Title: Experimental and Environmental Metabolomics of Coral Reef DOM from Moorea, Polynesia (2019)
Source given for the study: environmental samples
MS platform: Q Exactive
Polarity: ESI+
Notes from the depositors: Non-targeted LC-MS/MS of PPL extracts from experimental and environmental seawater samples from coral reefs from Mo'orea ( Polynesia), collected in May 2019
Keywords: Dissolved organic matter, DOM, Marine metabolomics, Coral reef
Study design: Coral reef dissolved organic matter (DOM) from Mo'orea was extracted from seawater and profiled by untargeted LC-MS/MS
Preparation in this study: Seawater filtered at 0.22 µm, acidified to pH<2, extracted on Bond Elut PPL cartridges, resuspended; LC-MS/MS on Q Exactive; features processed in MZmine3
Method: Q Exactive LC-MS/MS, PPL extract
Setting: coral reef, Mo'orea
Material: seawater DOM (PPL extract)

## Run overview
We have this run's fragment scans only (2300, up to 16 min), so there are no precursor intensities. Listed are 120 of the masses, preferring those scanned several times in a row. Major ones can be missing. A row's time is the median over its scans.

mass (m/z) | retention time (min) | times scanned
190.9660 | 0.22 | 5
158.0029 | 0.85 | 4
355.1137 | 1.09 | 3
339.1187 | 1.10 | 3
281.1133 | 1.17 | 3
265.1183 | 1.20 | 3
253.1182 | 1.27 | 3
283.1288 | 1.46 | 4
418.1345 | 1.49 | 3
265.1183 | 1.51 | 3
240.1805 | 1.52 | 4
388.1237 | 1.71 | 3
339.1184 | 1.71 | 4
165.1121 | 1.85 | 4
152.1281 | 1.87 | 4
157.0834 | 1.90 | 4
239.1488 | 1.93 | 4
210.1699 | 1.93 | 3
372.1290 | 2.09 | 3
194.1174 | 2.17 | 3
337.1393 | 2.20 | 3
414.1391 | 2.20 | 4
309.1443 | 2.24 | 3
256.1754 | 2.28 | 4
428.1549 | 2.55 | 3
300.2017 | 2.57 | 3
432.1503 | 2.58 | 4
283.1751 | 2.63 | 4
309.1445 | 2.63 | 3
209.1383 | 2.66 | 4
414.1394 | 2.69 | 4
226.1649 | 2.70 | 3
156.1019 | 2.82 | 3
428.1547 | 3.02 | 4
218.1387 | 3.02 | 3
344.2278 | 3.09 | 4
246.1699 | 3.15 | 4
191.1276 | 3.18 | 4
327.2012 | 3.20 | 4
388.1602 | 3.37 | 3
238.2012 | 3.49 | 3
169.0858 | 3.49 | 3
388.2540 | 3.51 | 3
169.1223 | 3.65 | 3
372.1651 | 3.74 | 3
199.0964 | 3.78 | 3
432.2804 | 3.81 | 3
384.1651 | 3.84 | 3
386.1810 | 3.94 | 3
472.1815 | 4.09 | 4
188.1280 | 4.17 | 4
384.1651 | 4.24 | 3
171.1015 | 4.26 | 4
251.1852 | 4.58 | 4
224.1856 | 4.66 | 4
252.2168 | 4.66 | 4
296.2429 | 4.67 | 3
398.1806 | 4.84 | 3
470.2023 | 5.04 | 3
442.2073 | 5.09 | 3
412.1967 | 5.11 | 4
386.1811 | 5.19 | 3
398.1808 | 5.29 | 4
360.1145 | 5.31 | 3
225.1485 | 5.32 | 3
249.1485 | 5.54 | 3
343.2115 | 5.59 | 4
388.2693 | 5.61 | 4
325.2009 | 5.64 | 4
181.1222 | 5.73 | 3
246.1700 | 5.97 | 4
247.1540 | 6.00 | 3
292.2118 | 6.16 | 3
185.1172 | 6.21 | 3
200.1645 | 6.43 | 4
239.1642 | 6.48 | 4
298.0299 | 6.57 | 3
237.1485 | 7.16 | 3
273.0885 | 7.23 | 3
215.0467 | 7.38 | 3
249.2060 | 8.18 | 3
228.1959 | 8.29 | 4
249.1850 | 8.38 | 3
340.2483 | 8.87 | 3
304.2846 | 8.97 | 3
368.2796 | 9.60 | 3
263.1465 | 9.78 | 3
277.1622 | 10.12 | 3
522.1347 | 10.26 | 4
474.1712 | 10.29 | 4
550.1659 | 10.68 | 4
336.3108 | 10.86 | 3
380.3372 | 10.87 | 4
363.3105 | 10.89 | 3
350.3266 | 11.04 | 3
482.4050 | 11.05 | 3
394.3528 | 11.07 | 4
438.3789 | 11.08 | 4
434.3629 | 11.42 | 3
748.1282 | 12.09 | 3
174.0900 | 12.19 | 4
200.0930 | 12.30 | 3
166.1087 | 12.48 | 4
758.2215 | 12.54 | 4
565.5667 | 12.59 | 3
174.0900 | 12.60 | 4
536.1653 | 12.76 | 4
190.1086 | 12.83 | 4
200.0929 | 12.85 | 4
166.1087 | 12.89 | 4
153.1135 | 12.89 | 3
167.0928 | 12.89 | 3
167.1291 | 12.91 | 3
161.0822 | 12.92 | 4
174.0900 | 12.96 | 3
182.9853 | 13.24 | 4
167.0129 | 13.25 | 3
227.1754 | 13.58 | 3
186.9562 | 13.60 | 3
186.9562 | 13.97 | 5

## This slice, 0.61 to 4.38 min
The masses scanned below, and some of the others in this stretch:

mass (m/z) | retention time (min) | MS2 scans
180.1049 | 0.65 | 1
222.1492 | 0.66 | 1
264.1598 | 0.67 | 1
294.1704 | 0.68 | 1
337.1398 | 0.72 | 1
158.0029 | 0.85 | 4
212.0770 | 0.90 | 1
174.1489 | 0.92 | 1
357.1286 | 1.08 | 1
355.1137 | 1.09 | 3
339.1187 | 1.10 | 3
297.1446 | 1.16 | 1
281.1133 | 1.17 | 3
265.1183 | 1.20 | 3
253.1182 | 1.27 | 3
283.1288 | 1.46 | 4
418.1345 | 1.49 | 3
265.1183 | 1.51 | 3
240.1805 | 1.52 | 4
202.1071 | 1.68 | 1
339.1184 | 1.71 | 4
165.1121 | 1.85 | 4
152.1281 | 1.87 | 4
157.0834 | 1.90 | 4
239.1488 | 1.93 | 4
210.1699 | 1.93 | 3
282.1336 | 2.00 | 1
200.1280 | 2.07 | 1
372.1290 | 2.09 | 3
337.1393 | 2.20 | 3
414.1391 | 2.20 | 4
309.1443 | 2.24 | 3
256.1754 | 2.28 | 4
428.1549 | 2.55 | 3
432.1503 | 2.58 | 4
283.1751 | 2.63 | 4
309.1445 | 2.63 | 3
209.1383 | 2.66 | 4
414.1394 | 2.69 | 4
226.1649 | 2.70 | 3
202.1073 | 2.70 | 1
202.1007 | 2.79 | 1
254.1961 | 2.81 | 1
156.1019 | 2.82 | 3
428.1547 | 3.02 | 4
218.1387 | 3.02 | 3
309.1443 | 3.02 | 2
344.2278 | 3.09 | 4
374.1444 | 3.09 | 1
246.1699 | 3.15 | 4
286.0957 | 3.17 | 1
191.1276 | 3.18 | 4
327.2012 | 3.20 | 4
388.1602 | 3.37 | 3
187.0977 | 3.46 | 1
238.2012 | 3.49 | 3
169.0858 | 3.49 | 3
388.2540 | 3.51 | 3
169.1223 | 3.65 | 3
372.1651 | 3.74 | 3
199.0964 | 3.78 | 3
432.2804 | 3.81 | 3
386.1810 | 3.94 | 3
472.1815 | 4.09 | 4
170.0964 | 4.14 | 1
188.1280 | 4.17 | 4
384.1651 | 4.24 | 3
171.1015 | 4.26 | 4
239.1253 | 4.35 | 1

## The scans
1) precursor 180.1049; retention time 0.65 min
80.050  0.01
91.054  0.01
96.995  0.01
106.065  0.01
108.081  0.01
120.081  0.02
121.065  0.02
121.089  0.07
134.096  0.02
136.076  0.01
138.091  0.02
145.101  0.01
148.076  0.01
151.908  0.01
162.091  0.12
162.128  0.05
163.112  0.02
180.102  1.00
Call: No confident formula. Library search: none.

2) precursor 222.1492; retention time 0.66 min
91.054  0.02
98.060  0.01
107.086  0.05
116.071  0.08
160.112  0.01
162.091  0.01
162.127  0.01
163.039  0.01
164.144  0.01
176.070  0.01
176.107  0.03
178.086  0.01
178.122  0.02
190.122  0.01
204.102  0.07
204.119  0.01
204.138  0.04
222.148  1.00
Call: Tentative composition C13H20NO2+. (p = 0.88).
Assigned peaks:
  91.054 C7H7+
  98.060 C5H8NO+
  107.086 C8H11+
  116.071 C5H10NO2+
  160.112 C11H14N+ (loss of C2H6O2)
  162.091 C10H12NO+ (loss of C3H8O)
  162.127 C11H16N+ (loss of C2H4O2)
  164.144 C11H18N+ (loss of C2H2O2)
  176.107 C11H14NO+ (loss of C2H6O)
  178.086 C10H12NO2+ (loss of C3H8)
  178.122 C11H16NO+ (loss of C2H4O)
  190.122 C12H16NO+ (loss of CH4O)
  204.138 C13H18NO+ (loss of H2O)
  222.148 C13H20NO2+ (precursor)

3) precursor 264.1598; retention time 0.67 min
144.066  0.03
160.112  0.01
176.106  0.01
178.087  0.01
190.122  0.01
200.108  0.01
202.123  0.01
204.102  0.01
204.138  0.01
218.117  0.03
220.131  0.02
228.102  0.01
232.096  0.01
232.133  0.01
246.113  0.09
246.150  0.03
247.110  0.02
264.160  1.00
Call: The ion is C15H22NO3+.

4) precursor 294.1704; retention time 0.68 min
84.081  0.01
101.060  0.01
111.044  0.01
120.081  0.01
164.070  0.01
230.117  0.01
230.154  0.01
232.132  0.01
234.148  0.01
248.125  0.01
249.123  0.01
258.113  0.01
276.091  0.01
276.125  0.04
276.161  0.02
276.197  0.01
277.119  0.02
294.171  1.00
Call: The ion is C16H24NO4+. A better scan would help confirm this. (p = 0.92).
Assigned peaks:
  84.081 C5H10N+
  101.060 C5H9O2+
  111.044 C6H7O2+
  120.081 C8H10N+
  164.070 C9H10NO2+
  230.117 C14H16NO2+
  230.154 C15H20NO+ (loss of CH2O2 + H2O)
  234.148 C14H20NO2+ (loss of C2H4O2)
  294.171 C16H24NO4+ (precursor)

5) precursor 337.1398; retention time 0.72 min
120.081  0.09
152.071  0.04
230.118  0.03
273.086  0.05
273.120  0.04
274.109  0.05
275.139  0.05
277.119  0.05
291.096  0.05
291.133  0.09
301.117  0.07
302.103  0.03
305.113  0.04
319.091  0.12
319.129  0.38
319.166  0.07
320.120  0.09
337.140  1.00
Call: Ion C16H21N2O6+, likely [M+H]+ of C16H20N2O6; structure open. (p = 0.75).
Assigned peaks:
  120.081 C8H10N+
  152.071 C8H10NO2+
  230.118 C14H16NO2+
  273.120 C12H19NO6+•
  275.139 C15H19N2O3+ (loss of CH2O3)
  277.119 C14H17N2O4+ (loss of C2H4O2)
  291.133 C15H19N2O4+ (loss of CH2O2)
  302.103 C16H16NO5+ (loss of H2O + NH3)
  305.113 C15H17N2O5+ (loss of CH4O)
  319.129 C16H19N2O5+ (loss of H2O)
  337.140 C16H21N2O6+ (precursor)

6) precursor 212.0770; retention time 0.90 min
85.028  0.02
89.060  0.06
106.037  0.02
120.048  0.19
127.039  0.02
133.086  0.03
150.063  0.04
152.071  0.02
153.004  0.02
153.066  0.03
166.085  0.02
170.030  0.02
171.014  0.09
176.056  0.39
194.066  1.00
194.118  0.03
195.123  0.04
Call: Tentative composition C6H14NO7+. This ion alone may not settle the call. (p = 0.88).
Assigned peaks:
  89.060 C4H9O2+
  176.056 C6H10NO5+ (loss of 2 H2O)
  194.066 C6H12NO6+ (loss of H2O)

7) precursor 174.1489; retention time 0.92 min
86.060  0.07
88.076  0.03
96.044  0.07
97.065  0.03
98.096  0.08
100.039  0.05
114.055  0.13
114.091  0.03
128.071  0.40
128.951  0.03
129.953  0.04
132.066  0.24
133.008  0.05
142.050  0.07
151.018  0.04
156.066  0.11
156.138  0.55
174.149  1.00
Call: Ion C9H20NO2+, likely [M+H]+ of C9H19NO2; structure open.

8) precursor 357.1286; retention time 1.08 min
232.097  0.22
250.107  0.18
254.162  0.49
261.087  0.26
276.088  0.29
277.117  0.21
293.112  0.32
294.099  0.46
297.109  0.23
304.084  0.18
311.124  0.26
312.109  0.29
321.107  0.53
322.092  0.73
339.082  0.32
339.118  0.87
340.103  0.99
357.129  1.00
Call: Tentative composition C15H21N2O8+. This ion alone may not settle the call. (p = 0.70).
Assigned peaks:
  232.097 C13H14NO3+
  250.107 C13H16NO4+
  261.087 C13H13N2O4+
  276.088 C14H14NO5+
  297.109 C13H17N2O6+ (loss of C2H4O2)
  311.124 C14H19N2O6+ (loss of CH2O2)
  321.107 C15H17N2O6+ (loss of 2 H2O)
  322.092 C15H16NO7+ (loss of H2O + NH3)
  339.118 C15H19N2O7+ (loss of H2O)
  340.103 C15H18NO8+ (loss of NH3)
  357.129 C15H21N2O8+ (precursor)

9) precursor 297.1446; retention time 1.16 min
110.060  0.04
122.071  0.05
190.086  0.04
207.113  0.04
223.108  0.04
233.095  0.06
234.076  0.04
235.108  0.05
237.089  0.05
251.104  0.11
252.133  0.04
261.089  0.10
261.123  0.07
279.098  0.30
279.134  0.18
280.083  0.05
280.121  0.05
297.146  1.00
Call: Tentative composition C14H21N2O5+. A better scan would help confirm this.

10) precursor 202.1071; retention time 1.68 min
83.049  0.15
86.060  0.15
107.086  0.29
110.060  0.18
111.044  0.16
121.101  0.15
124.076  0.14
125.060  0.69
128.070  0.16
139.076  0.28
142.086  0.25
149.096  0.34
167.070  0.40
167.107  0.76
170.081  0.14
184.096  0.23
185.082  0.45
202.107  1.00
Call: The ion is C9H16NO4+. (p = 1.00).
Assigned peaks:
  83.049 C5H7O+
  107.086 C8H11+ (loss of CH5NO4)
  111.044 C6H7O2+ (loss of C3H9NO2)
  125.060 C7H9O2+ (loss of C2H7NO2)
  139.076 C8H11O2+ (loss of CH5NO2)
  167.070 C9H11O3+ (loss of H2O + NH3)
  170.081 C8H12NO3+ (loss of CH4O)
  185.082 C9H13O4+ (loss of NH3)
  202.107 C9H16NO4+ (precursor)

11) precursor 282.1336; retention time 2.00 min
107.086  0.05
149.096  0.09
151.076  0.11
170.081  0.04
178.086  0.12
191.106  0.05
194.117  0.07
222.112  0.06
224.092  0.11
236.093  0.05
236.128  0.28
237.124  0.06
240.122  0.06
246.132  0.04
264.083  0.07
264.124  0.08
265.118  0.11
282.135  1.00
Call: Ion C14H20NO5+, likely [M+H]+ of C14H19NO5; structure open. (p = 0.89).
Candidates for C14H19NO5 [M+H]+, with the chance of each:
  CC(=O)C=CC=C(C)C1CNC(C(=O)O)C1CC(=O)O (in silico) 0.22
  something else 0.78
Assigned peaks:
  107.086 C8H11+
  149.096 C10H13O+
  151.076 C9H11O2+
  170.081 C8H12NO3+
  178.086 C10H12NO2+
  194.117 C11H16NO2+ (loss of C3H4O3)
  222.112 C12H16NO3+ (loss of C2H4O2)
  224.092 C11H14NO4+ (loss of C3H6O)
  236.093 C12H14NO4+ (loss of C2H6O)
  236.128 C13H18NO3+ (loss of CH2O2)
  240.122 C12H18NO4+ (loss of C2H2O)
  282.135 C14H20NO5+ (precursor)

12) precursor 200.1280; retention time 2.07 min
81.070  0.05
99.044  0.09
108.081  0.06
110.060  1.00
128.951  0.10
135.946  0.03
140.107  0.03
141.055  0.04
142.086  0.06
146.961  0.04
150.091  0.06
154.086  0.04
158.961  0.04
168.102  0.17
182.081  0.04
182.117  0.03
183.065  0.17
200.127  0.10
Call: Ion C10H18NO3+, likely [M+H]+ of C10H17NO3; structure open. (p = 0.78).
Assigned peaks:
  81.070 C6H9+
  99.044 C5H7O2+
  108.081 C7H10N+ (loss of C3H8O3)
  110.060 C6H8NO+ (loss of C4H10O2)
  141.055 C7H9O3+ (loss of C3H9N)
  142.086 C7H12NO2+ (loss of C3H6O)
  150.091 C9H12NO+
  168.102 C9H14NO2+ (loss of CH4O)
  200.127 C10H18NO3+ (precursor)

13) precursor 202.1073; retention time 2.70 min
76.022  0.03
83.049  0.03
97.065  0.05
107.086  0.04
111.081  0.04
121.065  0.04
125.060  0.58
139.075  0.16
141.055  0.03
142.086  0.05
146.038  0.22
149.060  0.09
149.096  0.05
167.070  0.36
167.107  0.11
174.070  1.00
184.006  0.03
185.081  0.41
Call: Precursor loses NH3 to 185.081, H2O + NH3 to 167.070. Fragments with one fitting formula: 139.075 C8H11O2+, 125.060 C7H9O2+, 97.065 C6H9O+. No confident formula. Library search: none.

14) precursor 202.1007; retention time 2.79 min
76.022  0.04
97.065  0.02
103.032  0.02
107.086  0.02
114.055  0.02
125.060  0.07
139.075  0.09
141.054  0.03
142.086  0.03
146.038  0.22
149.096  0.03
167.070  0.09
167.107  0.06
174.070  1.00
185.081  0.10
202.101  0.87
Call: Ion C8H16N3OS+, likely [M+H]+ of C8H15N3OS; structure open. A better scan would help confirm this. (p = 0.76).
Assigned peaks:
  146.038 C4H8N3OS+ (loss of C4H8)
  174.070 C6H12N3OS+ (loss of C2H4)
  202.101 C8H16N3OS+ (precursor)

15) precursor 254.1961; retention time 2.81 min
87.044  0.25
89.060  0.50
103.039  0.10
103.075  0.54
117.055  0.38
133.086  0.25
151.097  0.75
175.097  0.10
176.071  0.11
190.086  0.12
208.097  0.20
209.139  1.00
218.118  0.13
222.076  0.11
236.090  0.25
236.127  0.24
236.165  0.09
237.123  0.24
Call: Ion C11H28NO5+, likely [M+NH4]+ of C11H24O5; structure open. (p = 0.83).
Assigned peaks:
  87.044 C4H7O2+
  89.060 C4H9O2+
  103.039 C4H7O3+
  103.075 C5H11O2+
  117.055 C5H9O3+
  133.086 C6H13O3+
  151.097 C6H15O4+
  209.139 C9H21O5+ (loss of C2H7N)

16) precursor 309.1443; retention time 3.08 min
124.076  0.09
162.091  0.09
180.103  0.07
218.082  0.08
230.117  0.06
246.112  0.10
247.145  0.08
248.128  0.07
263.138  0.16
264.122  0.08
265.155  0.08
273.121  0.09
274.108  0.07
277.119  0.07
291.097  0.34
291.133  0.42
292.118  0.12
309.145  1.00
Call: The ion is C15H21N2O5+. (p = 0.99).
Assigned peaks:
  124.076 C7H10NO+
  162.091 C10H12NO+
  180.103 C10H14NO2+
  218.082 C12H12NO3+ (loss of C3H9NO2)
  230.117 C14H16NO2+ (loss of CH5NO3)
  246.112 C14H16NO3+ (loss of CH5NO2)
  247.145 C14H19N2O2+ (loss of CH2O3)
  248.128 C14H18NO3+ (loss of CH3NO2)
  263.138 C14H19N2O3+ (loss of CH2O2)
  265.155 C14H21N2O3+ (loss of CO2)
  274.108 C15H16NO4+ (loss of H2O + NH3)
  277.119 C14H17N2O4+ (loss of CH4O)
  291.133 C15H19N2O4+ (loss of H2O)
  292.118 C15H18NO5+ (loss of NH3)
  309.145 C15H21N2O5+ (precursor)

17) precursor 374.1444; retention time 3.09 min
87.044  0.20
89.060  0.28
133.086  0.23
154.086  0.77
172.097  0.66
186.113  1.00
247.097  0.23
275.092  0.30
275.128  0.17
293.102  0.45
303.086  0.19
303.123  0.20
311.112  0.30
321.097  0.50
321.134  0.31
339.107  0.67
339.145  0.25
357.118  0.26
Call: The ion is C16H24NO9+. (p = 1.00).
Assigned peaks:
  87.044 C4H7O2+
  89.060 C4H9O2+
  133.086 C6H13O3+
  154.086 C8H12NO2+
  172.097 C8H14NO3+
  186.113 C9H16NO3+
  247.097 C14H15O4+
  275.092 C15H15O5+
  293.102 C15H17O6+
  303.086 C16H15O6+
  311.112 C15H19O7+ (loss of CH5NO2)
  321.097 C16H17O7+ (loss of 2 H2O + NH3)
  339.107 C16H19O8+ (loss of H2O + NH3)
  357.118 C16H21O9+ (loss of NH3)

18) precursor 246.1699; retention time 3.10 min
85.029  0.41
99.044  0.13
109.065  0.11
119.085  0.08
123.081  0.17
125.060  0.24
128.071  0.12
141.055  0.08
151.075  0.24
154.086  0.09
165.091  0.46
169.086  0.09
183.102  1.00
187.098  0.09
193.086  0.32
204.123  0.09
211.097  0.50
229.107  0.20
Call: The ion is C12H24NO4+. (p = 0.97).
Assigned peaks:
  85.029 C4H5O2+
  99.044 C5H7O2+
  109.065 C7H9O+
  119.085 C9H11+
  123.081 C8H11O+
  125.060 C7H9O2+
  151.075 C9H11O2+
  165.091 C10H13O2+
  169.086 C9H13O3+
  183.102 C10H15O3+
  204.123 C9H18NO4+ (loss of C3H6)

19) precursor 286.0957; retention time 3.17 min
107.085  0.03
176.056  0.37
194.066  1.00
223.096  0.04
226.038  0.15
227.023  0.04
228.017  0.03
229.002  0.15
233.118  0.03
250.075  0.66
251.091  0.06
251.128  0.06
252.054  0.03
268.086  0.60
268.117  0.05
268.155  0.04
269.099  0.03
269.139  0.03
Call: Precursor loses H2O to 268.086, 2 H2O to 250.075. Candidate ion formulas, none certain: C9H20NO7S+, score 0.68. Top candidate: [M+H]+ of C9H19NO7S. Under C9H20NO7S+: assigned product ions: 268.086 C9H18NO6S+, 250.075 C9H16NO5S+, 227.023 C6H11O7S+, 226.038 C6H12NO6S+, 194.066 C6H12NO6+, 176.056 C6H10NO5+. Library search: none.

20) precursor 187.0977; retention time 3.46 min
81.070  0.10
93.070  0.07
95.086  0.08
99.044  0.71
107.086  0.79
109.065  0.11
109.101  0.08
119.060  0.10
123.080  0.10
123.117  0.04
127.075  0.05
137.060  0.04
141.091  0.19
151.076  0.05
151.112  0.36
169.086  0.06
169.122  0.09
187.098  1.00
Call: Fragments with one fitting formula: 169.086 C9H13O3+, 141.091 C8H13O2+, 127.075 C7H11O2+, 123.117 C9H15+, 123.080 C8H11O+, 119.060 C7H7N2+, 109.101 C8H13+, 109.065 C7H9O+, 107.086 C8H11+, 99.044 C5H7O2+, 95.086 C7H11+, 93.070 C7H9+, 81.070 C6H9+. No confident formula. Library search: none.

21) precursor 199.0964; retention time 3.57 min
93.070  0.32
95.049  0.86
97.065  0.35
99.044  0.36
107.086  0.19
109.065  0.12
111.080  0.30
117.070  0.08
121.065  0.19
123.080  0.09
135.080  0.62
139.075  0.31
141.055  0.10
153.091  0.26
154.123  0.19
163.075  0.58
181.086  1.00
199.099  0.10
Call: Ion C10H15O4+, likely [M+H]+ of C10H14O4; structure open. (p = 0.86).
Assigned peaks:
  93.070 C7H9+
  95.049 C6H7O+
  97.065 C6H9O+
  99.044 C5H7O2+
  107.086 C8H11+ (loss of C2H4O4)
  109.065 C7H9O+ (loss of C3H6O3)
  111.080 C7H11O+ (loss of C3H4O3)
  117.070 C9H9+
  121.065 C8H9O+ (loss of C2H6O3)
  123.080 C8H11O+ (loss of C2H4O3)
  135.080 C9H11O+ (loss of CH2O2 + H2O)
  139.075 C8H11O2+ (loss of C2H4O2)
  141.055 C7H9O3+ (loss of C3H6O)
  153.091 C9H13O2+ (loss of CH2O2)
  163.075 C10H11O2+ (loss of 2 H2O)
  181.086 C10H13O3+ (loss of H2O)
  199.099 C10H15O4+ (precursor)

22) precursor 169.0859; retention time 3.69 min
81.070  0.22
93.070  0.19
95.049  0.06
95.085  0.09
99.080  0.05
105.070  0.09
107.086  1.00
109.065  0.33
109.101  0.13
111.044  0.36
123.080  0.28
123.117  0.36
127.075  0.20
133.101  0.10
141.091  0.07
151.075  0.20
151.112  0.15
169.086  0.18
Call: Ion C9H13O3+, likely [M+H]+ of C9H12O3; structure open. (p = 0.76).
Assigned peaks:
  81.070 C6H9+ (loss of C3H4O3)
  93.070 C7H9+ (loss of C2H4O3)
  95.049 C6H7O+ (loss of C3H6O2)
  95.085 C7H11+ (loss of C2H2O3)
  99.080 C6H11O+ (loss of C3H2O2)
  105.070 C8H9+ (loss of CH2O2 + H2O)
  107.086 C8H11+ (loss of CH2O3)
  109.065 C7H9O+ (loss of C2H4O2)
  111.044 C6H7O2+ (loss of C3H6O)
  123.080 C8H11O+ (loss of CH2O2)
  127.075 C7H11O2+ (loss of C2H2O)
  141.091 C8H13O2+ (loss of CO)
  151.075 C9H11O2+ (loss of H2O)
  169.086 C9H13O3+ (precursor)

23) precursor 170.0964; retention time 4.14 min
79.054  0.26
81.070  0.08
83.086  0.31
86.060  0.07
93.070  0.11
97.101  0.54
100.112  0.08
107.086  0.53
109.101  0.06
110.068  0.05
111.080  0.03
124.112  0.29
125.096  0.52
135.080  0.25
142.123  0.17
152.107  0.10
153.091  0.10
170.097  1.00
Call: No confident formula. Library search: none.

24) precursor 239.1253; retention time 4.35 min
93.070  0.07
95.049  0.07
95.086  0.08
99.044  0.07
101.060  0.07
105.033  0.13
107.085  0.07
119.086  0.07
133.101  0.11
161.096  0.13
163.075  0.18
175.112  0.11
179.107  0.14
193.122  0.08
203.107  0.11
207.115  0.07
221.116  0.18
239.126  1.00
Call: Ion C11H20NaO4+, likely [M+Na]+ of C11H20O4; structure open. (p = 0.85).
Assigned peaks:
  93.070 C7H9+
  95.049 C6H7O+
  95.086 C7H11+
  99.044 C5H7O2+
  101.060 C5H9O2+
  105.033 C7H5O+
  107.085 C8H11+
  119.086 C9H11+
  133.101 C10H13+
  161.096 C11H13O+
  179.107 C11H15O2+
  221.116 C11H18NaO3+ (loss of H2O)
  239.126 C11H20NaO4+ (precursor)

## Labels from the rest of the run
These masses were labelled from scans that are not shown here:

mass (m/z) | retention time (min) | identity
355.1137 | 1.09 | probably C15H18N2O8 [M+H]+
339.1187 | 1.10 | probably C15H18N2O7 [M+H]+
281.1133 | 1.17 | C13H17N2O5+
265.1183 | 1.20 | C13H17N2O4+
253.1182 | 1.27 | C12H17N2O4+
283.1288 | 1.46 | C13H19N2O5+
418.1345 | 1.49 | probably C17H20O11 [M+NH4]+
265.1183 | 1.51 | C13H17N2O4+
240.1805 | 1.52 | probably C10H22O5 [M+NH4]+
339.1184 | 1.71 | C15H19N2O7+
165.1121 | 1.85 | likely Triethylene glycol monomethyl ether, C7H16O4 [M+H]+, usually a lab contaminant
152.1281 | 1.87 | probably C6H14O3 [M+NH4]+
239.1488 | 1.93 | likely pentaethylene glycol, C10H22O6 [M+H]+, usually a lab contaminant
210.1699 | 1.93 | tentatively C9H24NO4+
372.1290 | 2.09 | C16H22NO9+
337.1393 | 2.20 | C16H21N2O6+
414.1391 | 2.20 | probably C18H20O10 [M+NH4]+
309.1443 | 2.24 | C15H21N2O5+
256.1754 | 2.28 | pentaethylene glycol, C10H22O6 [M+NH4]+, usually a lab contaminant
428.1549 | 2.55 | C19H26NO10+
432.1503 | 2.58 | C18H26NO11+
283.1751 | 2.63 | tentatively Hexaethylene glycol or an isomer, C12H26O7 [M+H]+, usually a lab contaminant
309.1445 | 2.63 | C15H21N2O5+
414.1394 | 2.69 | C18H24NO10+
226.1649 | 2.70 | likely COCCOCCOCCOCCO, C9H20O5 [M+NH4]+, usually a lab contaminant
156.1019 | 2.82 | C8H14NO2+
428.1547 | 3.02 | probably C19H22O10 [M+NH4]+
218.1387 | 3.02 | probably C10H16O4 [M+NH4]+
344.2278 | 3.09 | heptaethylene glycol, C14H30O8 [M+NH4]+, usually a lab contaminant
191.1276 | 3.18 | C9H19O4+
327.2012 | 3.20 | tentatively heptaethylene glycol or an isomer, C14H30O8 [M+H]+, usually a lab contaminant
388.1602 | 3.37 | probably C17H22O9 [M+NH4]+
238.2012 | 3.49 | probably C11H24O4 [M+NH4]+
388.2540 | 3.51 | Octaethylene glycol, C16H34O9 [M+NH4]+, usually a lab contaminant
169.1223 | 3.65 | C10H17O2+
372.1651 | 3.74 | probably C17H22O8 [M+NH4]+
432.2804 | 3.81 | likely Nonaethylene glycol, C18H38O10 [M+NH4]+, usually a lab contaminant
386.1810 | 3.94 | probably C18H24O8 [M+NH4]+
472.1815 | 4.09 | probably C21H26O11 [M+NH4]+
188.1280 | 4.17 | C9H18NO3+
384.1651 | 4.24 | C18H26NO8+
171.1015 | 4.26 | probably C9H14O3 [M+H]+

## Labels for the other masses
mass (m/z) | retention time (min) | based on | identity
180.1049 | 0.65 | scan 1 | unlabelled
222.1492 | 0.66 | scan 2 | tentatively C13H20NO2+
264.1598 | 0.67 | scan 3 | probably C15H22NO3+
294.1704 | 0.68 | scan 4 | probably C16H24NO4+
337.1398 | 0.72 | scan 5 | probably C16H20N2O6 [M+H]+
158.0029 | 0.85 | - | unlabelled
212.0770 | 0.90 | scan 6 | tentatively C6H14NO7+
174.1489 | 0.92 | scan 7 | probably C9H19NO2 [M+H]+
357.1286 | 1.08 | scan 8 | tentatively C15H21N2O8+
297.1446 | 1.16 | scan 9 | tentatively C14H21N2O5+
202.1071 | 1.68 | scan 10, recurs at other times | C9H16NO4+ (perhaps background, or a peak's tail)
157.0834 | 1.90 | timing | probably [M+Na]+ of the molecule that gives 152.1281 (C6H14O3)
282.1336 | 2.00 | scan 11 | probably C14H19NO5 [M+H]+
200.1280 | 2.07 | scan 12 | probably C10H17NO3 [M+H]+
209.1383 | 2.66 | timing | probably [M+H]+ of the molecule that gives 226.1649 (likely COCCOCCOCCOCCO), usually a lab contaminant
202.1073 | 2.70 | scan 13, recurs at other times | unlabelled (perhaps background, or a peak's tail)
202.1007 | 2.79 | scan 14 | probably C8H15N3OS [M+H]+
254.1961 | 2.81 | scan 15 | probably C11H24O5 [M+NH4]+
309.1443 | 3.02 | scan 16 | C15H21N2O5+
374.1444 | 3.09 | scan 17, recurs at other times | C16H24NO9+ (perhaps background, or a peak's tail)
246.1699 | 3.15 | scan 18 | C12H24NO4+
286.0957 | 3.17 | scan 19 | unlabelled
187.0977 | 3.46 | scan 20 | unlabelled
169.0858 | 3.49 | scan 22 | probably C9H12O3 [M+H]+
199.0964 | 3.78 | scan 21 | probably C10H14O4 [M+H]+
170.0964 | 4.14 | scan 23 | unlabelled
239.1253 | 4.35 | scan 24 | probably C11H20O4 [M+Na]+

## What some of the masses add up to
- At 1.87 min, 2 masses probably come from one molecule, C6H14O3: 152.1281 [M+NH4]+ and 157.0834 [M+Na]+.
- At 2.70 min, 2 masses probably come from one molecule, likely COCCOCCOCCOCCO (C9H20O5), usually a lab contaminant: 226.1649 [M+NH4]+ and 209.1383 [M+H]+.